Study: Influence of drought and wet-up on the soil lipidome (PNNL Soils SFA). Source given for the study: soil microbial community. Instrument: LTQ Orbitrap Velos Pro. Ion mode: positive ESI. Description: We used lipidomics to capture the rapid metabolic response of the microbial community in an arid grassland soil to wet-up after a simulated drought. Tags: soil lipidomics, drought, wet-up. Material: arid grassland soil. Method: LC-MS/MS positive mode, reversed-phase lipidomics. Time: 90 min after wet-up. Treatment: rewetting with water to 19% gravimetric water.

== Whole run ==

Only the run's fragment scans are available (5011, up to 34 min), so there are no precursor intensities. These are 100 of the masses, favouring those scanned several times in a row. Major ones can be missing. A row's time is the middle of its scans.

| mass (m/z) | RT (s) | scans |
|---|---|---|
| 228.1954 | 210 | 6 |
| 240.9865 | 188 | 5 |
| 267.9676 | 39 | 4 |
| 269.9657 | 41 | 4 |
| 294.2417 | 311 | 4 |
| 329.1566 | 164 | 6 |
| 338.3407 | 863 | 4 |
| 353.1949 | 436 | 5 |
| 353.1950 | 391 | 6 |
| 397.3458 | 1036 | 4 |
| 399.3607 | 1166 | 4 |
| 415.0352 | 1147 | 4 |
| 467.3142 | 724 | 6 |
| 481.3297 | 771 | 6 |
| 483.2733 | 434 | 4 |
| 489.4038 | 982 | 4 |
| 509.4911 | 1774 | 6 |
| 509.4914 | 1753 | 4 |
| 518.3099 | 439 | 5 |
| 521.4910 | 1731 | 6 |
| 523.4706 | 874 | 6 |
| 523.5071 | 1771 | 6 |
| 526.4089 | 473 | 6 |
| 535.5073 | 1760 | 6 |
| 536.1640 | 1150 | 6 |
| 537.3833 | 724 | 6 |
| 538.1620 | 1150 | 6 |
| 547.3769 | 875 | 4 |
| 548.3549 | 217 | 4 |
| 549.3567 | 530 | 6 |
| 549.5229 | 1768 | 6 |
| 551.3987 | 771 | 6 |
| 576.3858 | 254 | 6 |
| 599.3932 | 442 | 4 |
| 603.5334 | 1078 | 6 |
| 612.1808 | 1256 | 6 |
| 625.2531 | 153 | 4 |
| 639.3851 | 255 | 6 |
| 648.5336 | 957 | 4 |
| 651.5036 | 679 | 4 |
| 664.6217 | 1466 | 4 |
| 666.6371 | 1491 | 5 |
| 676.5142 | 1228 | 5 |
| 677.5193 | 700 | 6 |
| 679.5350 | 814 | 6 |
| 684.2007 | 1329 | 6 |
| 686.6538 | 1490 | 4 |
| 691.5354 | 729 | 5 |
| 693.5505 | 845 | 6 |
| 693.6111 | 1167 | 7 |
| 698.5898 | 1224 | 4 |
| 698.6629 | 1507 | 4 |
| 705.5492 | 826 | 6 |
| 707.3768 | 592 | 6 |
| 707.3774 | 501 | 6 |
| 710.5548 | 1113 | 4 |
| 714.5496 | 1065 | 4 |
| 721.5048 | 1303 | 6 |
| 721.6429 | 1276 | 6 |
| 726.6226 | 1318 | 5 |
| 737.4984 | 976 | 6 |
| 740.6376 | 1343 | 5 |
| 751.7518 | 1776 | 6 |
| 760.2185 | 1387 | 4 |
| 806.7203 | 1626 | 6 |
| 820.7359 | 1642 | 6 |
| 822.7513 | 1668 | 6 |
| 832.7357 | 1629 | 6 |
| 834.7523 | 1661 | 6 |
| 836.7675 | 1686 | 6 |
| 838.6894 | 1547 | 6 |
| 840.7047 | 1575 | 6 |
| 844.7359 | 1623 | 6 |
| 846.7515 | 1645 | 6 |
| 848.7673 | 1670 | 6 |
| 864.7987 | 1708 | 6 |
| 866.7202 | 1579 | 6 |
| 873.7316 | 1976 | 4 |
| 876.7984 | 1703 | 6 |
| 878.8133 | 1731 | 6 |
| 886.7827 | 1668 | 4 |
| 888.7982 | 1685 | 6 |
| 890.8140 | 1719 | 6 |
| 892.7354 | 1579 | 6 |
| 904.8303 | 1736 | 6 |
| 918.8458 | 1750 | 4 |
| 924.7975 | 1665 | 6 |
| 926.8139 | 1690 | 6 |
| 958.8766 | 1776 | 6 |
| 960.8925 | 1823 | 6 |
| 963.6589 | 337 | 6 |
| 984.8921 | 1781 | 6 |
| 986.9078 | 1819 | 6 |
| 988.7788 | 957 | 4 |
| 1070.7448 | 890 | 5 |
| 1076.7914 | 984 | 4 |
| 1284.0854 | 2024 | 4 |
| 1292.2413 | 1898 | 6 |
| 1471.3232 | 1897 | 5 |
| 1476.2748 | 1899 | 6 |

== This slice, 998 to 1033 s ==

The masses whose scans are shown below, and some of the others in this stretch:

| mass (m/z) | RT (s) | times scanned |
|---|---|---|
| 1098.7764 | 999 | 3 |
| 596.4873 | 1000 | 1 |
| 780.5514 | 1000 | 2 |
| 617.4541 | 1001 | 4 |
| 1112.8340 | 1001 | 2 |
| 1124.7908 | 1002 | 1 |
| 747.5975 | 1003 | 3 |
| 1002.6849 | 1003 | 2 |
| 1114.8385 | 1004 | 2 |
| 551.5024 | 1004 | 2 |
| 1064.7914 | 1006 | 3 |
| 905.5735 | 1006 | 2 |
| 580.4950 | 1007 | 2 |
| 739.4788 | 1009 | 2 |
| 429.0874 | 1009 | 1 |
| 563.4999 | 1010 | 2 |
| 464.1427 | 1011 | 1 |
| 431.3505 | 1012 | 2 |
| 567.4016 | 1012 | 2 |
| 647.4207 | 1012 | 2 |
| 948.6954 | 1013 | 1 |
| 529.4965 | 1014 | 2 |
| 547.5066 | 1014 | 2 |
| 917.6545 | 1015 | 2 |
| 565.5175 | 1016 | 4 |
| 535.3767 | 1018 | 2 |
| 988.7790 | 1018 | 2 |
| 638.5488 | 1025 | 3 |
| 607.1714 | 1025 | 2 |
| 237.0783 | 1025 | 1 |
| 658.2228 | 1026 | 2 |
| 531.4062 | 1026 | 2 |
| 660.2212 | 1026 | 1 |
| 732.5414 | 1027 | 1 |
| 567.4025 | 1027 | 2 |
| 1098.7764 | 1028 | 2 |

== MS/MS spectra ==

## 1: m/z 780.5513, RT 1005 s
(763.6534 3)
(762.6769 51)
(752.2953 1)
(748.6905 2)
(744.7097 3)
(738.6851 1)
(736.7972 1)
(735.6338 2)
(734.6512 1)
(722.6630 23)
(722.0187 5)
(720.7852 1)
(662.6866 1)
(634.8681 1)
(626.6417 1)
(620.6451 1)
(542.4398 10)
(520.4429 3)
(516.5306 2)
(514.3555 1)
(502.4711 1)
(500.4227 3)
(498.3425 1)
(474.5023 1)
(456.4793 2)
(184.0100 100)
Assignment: Ion formula probably C44H79NO8P+.

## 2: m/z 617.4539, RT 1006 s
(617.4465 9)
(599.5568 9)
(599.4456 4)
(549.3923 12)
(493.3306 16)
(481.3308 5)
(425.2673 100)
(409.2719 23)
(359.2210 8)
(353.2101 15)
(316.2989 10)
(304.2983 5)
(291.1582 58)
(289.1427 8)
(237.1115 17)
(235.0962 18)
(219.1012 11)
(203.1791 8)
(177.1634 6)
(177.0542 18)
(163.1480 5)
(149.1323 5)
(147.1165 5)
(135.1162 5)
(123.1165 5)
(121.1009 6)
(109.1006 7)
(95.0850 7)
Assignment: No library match. Formula candidates: C41H61O4+ 0.88. If right, neutral C41H60O4, [M+H]+. Assuming C41H61O4+: peaks explained: 599.4456 C41H59O3+, 549.3923 C36H53O4+, 493.3306 C32H45O4+, 481.3308 C31H45O4+, 425.2673 C27H37O4+, 409.2719 C27H37O3+, 359.2210 C22H31O4+, 353.2101 C23H29O3+, 291.1582 C17H23O4+, 289.1427 C17H21O4+, 237.1115 C13H17O4+, 235.0962 C13H15O4+, 219.1012 C13H15O3+, 203.1791 C15H23+, 177.1634 C13H21+, 177.0542 C10H9O3+, 163.1480 C12H19+, 149.1323 C11H17+, 147.1165 C11H15+, 135.1162 C10H15+, 123.1165 C9H15+, 121.1009 C9H13+, 109.1006 C8H13+, 95.0850 C7H11+. Neutral losses: C5H8 to 549.3923.

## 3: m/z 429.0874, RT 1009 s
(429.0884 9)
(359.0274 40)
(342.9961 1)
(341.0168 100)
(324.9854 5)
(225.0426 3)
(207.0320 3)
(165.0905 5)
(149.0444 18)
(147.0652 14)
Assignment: Reads as siloxane background ion.

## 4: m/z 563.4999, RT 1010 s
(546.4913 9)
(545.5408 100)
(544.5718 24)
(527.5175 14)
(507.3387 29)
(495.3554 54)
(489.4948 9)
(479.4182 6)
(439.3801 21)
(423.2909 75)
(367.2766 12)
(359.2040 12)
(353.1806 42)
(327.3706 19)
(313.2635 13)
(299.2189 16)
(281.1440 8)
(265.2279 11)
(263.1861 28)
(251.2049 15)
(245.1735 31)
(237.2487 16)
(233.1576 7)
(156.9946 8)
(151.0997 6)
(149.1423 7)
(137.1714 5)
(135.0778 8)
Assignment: Ion formula C36H67O4+; adduct and structure open. A better scan would help confirm this. Some main peaks are unassigned, so the spectrum may be mixed.

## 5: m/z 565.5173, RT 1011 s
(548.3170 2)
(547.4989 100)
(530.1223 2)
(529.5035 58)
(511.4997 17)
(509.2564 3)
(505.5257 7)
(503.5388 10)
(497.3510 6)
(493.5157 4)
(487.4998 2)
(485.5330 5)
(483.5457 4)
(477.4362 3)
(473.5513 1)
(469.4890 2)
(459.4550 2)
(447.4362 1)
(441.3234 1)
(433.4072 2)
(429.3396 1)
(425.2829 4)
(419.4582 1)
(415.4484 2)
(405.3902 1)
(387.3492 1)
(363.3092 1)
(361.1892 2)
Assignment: Ion formula probably C36H69O4+.

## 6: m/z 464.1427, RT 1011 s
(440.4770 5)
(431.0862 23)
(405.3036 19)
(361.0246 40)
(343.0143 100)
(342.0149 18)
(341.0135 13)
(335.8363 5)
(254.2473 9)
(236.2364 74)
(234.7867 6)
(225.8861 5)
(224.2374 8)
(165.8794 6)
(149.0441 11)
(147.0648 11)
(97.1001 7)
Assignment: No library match. Formula: undetermined. By mass alone: 149.0441 C5H9O5+, 147.0648 C6H11O4+.

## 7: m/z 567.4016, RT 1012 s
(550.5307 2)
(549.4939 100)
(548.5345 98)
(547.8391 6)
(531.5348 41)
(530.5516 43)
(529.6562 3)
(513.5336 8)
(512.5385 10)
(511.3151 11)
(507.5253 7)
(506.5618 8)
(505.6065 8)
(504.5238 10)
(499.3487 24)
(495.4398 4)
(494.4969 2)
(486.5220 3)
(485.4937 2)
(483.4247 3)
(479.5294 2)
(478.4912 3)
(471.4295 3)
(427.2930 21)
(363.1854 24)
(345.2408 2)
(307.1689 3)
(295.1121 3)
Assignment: Ion formula C36H55O5+; adduct and structure open. A better scan would help confirm this. Some main peaks are unassigned, so the spectrum may be mixed.

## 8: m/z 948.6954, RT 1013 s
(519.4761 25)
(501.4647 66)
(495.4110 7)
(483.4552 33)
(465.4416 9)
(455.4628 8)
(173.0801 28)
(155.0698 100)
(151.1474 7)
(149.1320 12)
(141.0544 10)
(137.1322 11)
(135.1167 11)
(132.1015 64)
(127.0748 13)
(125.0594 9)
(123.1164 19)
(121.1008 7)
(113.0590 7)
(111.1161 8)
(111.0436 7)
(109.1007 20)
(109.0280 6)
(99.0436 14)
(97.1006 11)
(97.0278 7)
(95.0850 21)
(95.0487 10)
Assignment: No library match. Formula: undetermined. By mass alone: 155.0698 C8H11O3+, 151.1474 C11H19+, 149.1320 C11H17+, 141.0544 C7H9O3+, 137.1322 C10H17+, 135.1167 C10H15+, 132.1015 C6H14NO2+, 127.0748 C7H11O2+, 125.0594 C7H9O2+, 123.1164 C9H15+, 121.1008 C9H13+, 111.1161 C8H15+, 111.0436 C6H7O2+, 109.1007 C8H13+, 109.0280 C6H5O2+, 99.0436 C5H7O2+, 97.1006 C7H13+, 97.0278 C5H5O2+, 95.0850 C7H11+, 95.0487 C6H7O+.

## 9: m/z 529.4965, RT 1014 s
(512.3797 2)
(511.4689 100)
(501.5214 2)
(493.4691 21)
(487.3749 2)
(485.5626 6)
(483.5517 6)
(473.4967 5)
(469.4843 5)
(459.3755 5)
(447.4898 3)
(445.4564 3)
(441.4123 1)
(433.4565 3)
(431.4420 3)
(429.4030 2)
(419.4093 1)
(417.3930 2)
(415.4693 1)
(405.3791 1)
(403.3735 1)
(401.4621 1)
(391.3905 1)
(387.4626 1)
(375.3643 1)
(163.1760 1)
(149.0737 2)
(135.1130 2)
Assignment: Ion formula probably C36H65O2+. A better scan would help confirm this. Some main peaks are unassigned, so the spectrum may be mixed.

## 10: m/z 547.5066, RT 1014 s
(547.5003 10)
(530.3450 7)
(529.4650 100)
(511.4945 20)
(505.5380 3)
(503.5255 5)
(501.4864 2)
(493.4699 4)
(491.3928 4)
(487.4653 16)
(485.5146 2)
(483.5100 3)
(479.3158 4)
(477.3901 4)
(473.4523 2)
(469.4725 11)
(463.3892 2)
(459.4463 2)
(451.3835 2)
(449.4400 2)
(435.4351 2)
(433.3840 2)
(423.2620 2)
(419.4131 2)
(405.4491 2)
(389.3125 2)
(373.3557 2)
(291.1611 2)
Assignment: Ion formula probably C36H67O3+. A better scan would help confirm this. Some main peaks are unassigned, so the spectrum may be mixed.

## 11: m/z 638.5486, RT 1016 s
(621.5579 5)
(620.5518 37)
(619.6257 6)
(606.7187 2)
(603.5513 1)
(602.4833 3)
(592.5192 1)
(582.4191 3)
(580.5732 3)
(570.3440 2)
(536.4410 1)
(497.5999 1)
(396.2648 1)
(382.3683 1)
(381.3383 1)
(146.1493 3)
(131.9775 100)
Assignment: Reads as inorganic or metal-containing ion.

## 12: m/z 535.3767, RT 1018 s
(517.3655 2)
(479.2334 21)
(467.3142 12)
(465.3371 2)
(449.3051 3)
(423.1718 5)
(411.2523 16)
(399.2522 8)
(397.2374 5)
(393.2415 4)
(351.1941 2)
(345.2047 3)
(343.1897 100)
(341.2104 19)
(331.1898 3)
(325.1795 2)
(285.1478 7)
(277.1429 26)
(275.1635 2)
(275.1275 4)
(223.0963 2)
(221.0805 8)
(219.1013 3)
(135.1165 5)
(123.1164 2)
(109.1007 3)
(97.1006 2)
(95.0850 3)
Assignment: Ion formula probably C35H51O4+. Likely class: Prenol lipids.
Peaks:
  467.3142: C30H43O4+
  411.2523: C26H35O4+
  399.2522: C25H35O4+
  397.2374: C25H33O4+
  343.1897: C21H27O4+
  341.2104: C22H29O3+
  285.1478: C18H21O3+
  277.1429: C16H21O4+
  221.0805: C12H13O4+
  135.1165: C10H15+

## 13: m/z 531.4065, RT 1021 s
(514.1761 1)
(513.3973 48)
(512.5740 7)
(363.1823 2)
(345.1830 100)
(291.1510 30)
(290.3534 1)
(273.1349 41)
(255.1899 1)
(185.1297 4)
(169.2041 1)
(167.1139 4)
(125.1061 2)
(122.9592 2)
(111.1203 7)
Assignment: Ion formula probably C30H59O5S+. A better scan would help confirm this. Some main peaks are unassigned, so the spectrum may be mixed.

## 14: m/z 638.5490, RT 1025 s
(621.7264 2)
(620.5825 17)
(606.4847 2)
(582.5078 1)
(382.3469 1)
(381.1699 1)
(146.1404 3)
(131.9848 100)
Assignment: Reads as inorganic or metal-containing ion.

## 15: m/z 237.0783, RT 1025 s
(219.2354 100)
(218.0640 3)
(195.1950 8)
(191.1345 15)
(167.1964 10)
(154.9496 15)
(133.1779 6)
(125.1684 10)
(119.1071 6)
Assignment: Ion formula probably C12H14ClN2O+. A better scan would help confirm this. Some main peaks are unassigned, so the spectrum may be mixed.

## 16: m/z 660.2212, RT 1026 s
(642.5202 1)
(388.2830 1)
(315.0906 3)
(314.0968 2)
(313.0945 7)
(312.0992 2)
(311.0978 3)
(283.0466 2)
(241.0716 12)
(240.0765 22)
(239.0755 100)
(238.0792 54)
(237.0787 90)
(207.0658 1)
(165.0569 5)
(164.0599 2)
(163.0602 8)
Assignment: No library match. Formula: undetermined.

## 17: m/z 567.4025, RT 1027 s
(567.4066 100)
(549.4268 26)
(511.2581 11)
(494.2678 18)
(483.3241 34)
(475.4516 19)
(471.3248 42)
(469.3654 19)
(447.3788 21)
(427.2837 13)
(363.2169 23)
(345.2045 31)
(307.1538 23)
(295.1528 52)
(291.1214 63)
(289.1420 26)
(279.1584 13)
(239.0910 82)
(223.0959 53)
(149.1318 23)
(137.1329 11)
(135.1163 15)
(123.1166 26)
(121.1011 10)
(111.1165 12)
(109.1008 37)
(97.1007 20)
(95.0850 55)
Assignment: Likely formula C36H54O5 ([M+H]+, ion C36H55O5+). Likely class: Prenol lipids.
Peaks:
  567.4066: C36H55O5+ (precursor)
  483.3241: C34H43O2+
  471.3248: C33H43O2+
  469.3654: C31H49O3+
  427.2837: C27H39O4+
  363.2169: C21H31O5+
  345.2045: C21H29O4+
  307.1538: C17H23O5+
  295.1528: C16H23O5+
  291.1214: C16H19O5+
  289.1420: C17H21O4+
  279.1584: C16H23O4+
  239.0910: C12H15O5+
  223.0959: C12H15O4+
  149.1318: C11H17+
  137.1329: C10H17+
  135.1163: C10H15+
  123.1166: C9H15+
  121.1011: C9H13+
  111.1165: C8H15+
  109.1008: C8H13+
  97.1007: C7H13+
  95.0850: C7H11+

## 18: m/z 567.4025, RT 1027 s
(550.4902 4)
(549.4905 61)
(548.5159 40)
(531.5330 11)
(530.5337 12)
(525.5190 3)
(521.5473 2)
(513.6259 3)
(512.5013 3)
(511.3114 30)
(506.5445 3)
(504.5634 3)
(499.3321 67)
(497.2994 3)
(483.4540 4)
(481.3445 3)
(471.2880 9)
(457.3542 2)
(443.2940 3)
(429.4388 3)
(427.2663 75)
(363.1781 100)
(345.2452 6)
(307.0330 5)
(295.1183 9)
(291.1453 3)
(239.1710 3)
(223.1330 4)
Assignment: Ion formula C36H55O5+; adduct and structure open. A better scan would help confirm this. Some main peaks are unassigned, so the spectrum may be mixed.

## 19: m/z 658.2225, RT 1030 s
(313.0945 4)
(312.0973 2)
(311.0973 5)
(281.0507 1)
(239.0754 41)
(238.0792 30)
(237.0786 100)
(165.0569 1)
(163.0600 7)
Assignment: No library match. Formula candidates: C31H36N3O13+ 0.15.

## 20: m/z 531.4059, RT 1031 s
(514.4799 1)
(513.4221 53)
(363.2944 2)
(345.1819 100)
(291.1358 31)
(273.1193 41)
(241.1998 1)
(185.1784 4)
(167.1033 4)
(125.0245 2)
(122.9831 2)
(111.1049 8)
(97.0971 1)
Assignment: Ion formula probably C30H59O5S+. A better scan would help confirm this. Some main peaks are unassigned, so the spectrum may be mixed.

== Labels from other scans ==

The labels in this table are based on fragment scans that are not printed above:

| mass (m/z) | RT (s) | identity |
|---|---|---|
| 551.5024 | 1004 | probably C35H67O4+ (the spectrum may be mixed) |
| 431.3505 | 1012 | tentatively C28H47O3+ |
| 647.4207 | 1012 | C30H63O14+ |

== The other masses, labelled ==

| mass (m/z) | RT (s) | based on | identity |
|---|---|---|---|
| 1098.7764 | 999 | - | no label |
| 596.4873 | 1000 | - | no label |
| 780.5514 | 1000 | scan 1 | tentatively C44H79NO8P+ |
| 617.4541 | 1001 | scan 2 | no label |
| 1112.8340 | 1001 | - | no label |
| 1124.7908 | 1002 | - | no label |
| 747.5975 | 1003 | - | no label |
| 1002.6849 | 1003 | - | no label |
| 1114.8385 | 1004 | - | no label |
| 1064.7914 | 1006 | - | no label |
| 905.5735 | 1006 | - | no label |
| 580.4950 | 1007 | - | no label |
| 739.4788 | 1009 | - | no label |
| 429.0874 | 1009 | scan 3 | probably a siloxane background ion |
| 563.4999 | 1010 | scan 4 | probably C36H67O4+ (the spectrum may be mixed) |
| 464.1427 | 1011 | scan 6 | no label |
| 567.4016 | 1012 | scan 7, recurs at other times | probably C36H55O5+ (the spectrum may be mixed) (perhaps background, or a peak's tail) |
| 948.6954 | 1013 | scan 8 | no label |
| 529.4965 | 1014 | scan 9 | tentatively C36H65O2+ (the spectrum may be mixed) |
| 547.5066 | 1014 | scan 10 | tentatively C36H67O3+ (the spectrum may be mixed) |
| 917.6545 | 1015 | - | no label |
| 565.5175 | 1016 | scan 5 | tentatively C36H69O4+ |
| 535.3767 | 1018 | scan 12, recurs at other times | tentatively C35H51O4+ (perhaps background, or a peak's tail) |
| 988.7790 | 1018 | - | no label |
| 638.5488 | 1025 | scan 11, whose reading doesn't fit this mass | no label |
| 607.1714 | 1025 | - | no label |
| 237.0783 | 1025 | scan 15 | tentatively C12H14ClN2O+ (the spectrum may be mixed) |
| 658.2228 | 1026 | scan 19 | no label |
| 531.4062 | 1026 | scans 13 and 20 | tentatively C30H59O5S+ (the spectrum may be mixed) |
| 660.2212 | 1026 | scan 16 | no label |
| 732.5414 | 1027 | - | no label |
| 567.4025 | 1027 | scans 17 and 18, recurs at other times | probably C36H54O5 [M+H]+ (perhaps background, or a peak's tail) |
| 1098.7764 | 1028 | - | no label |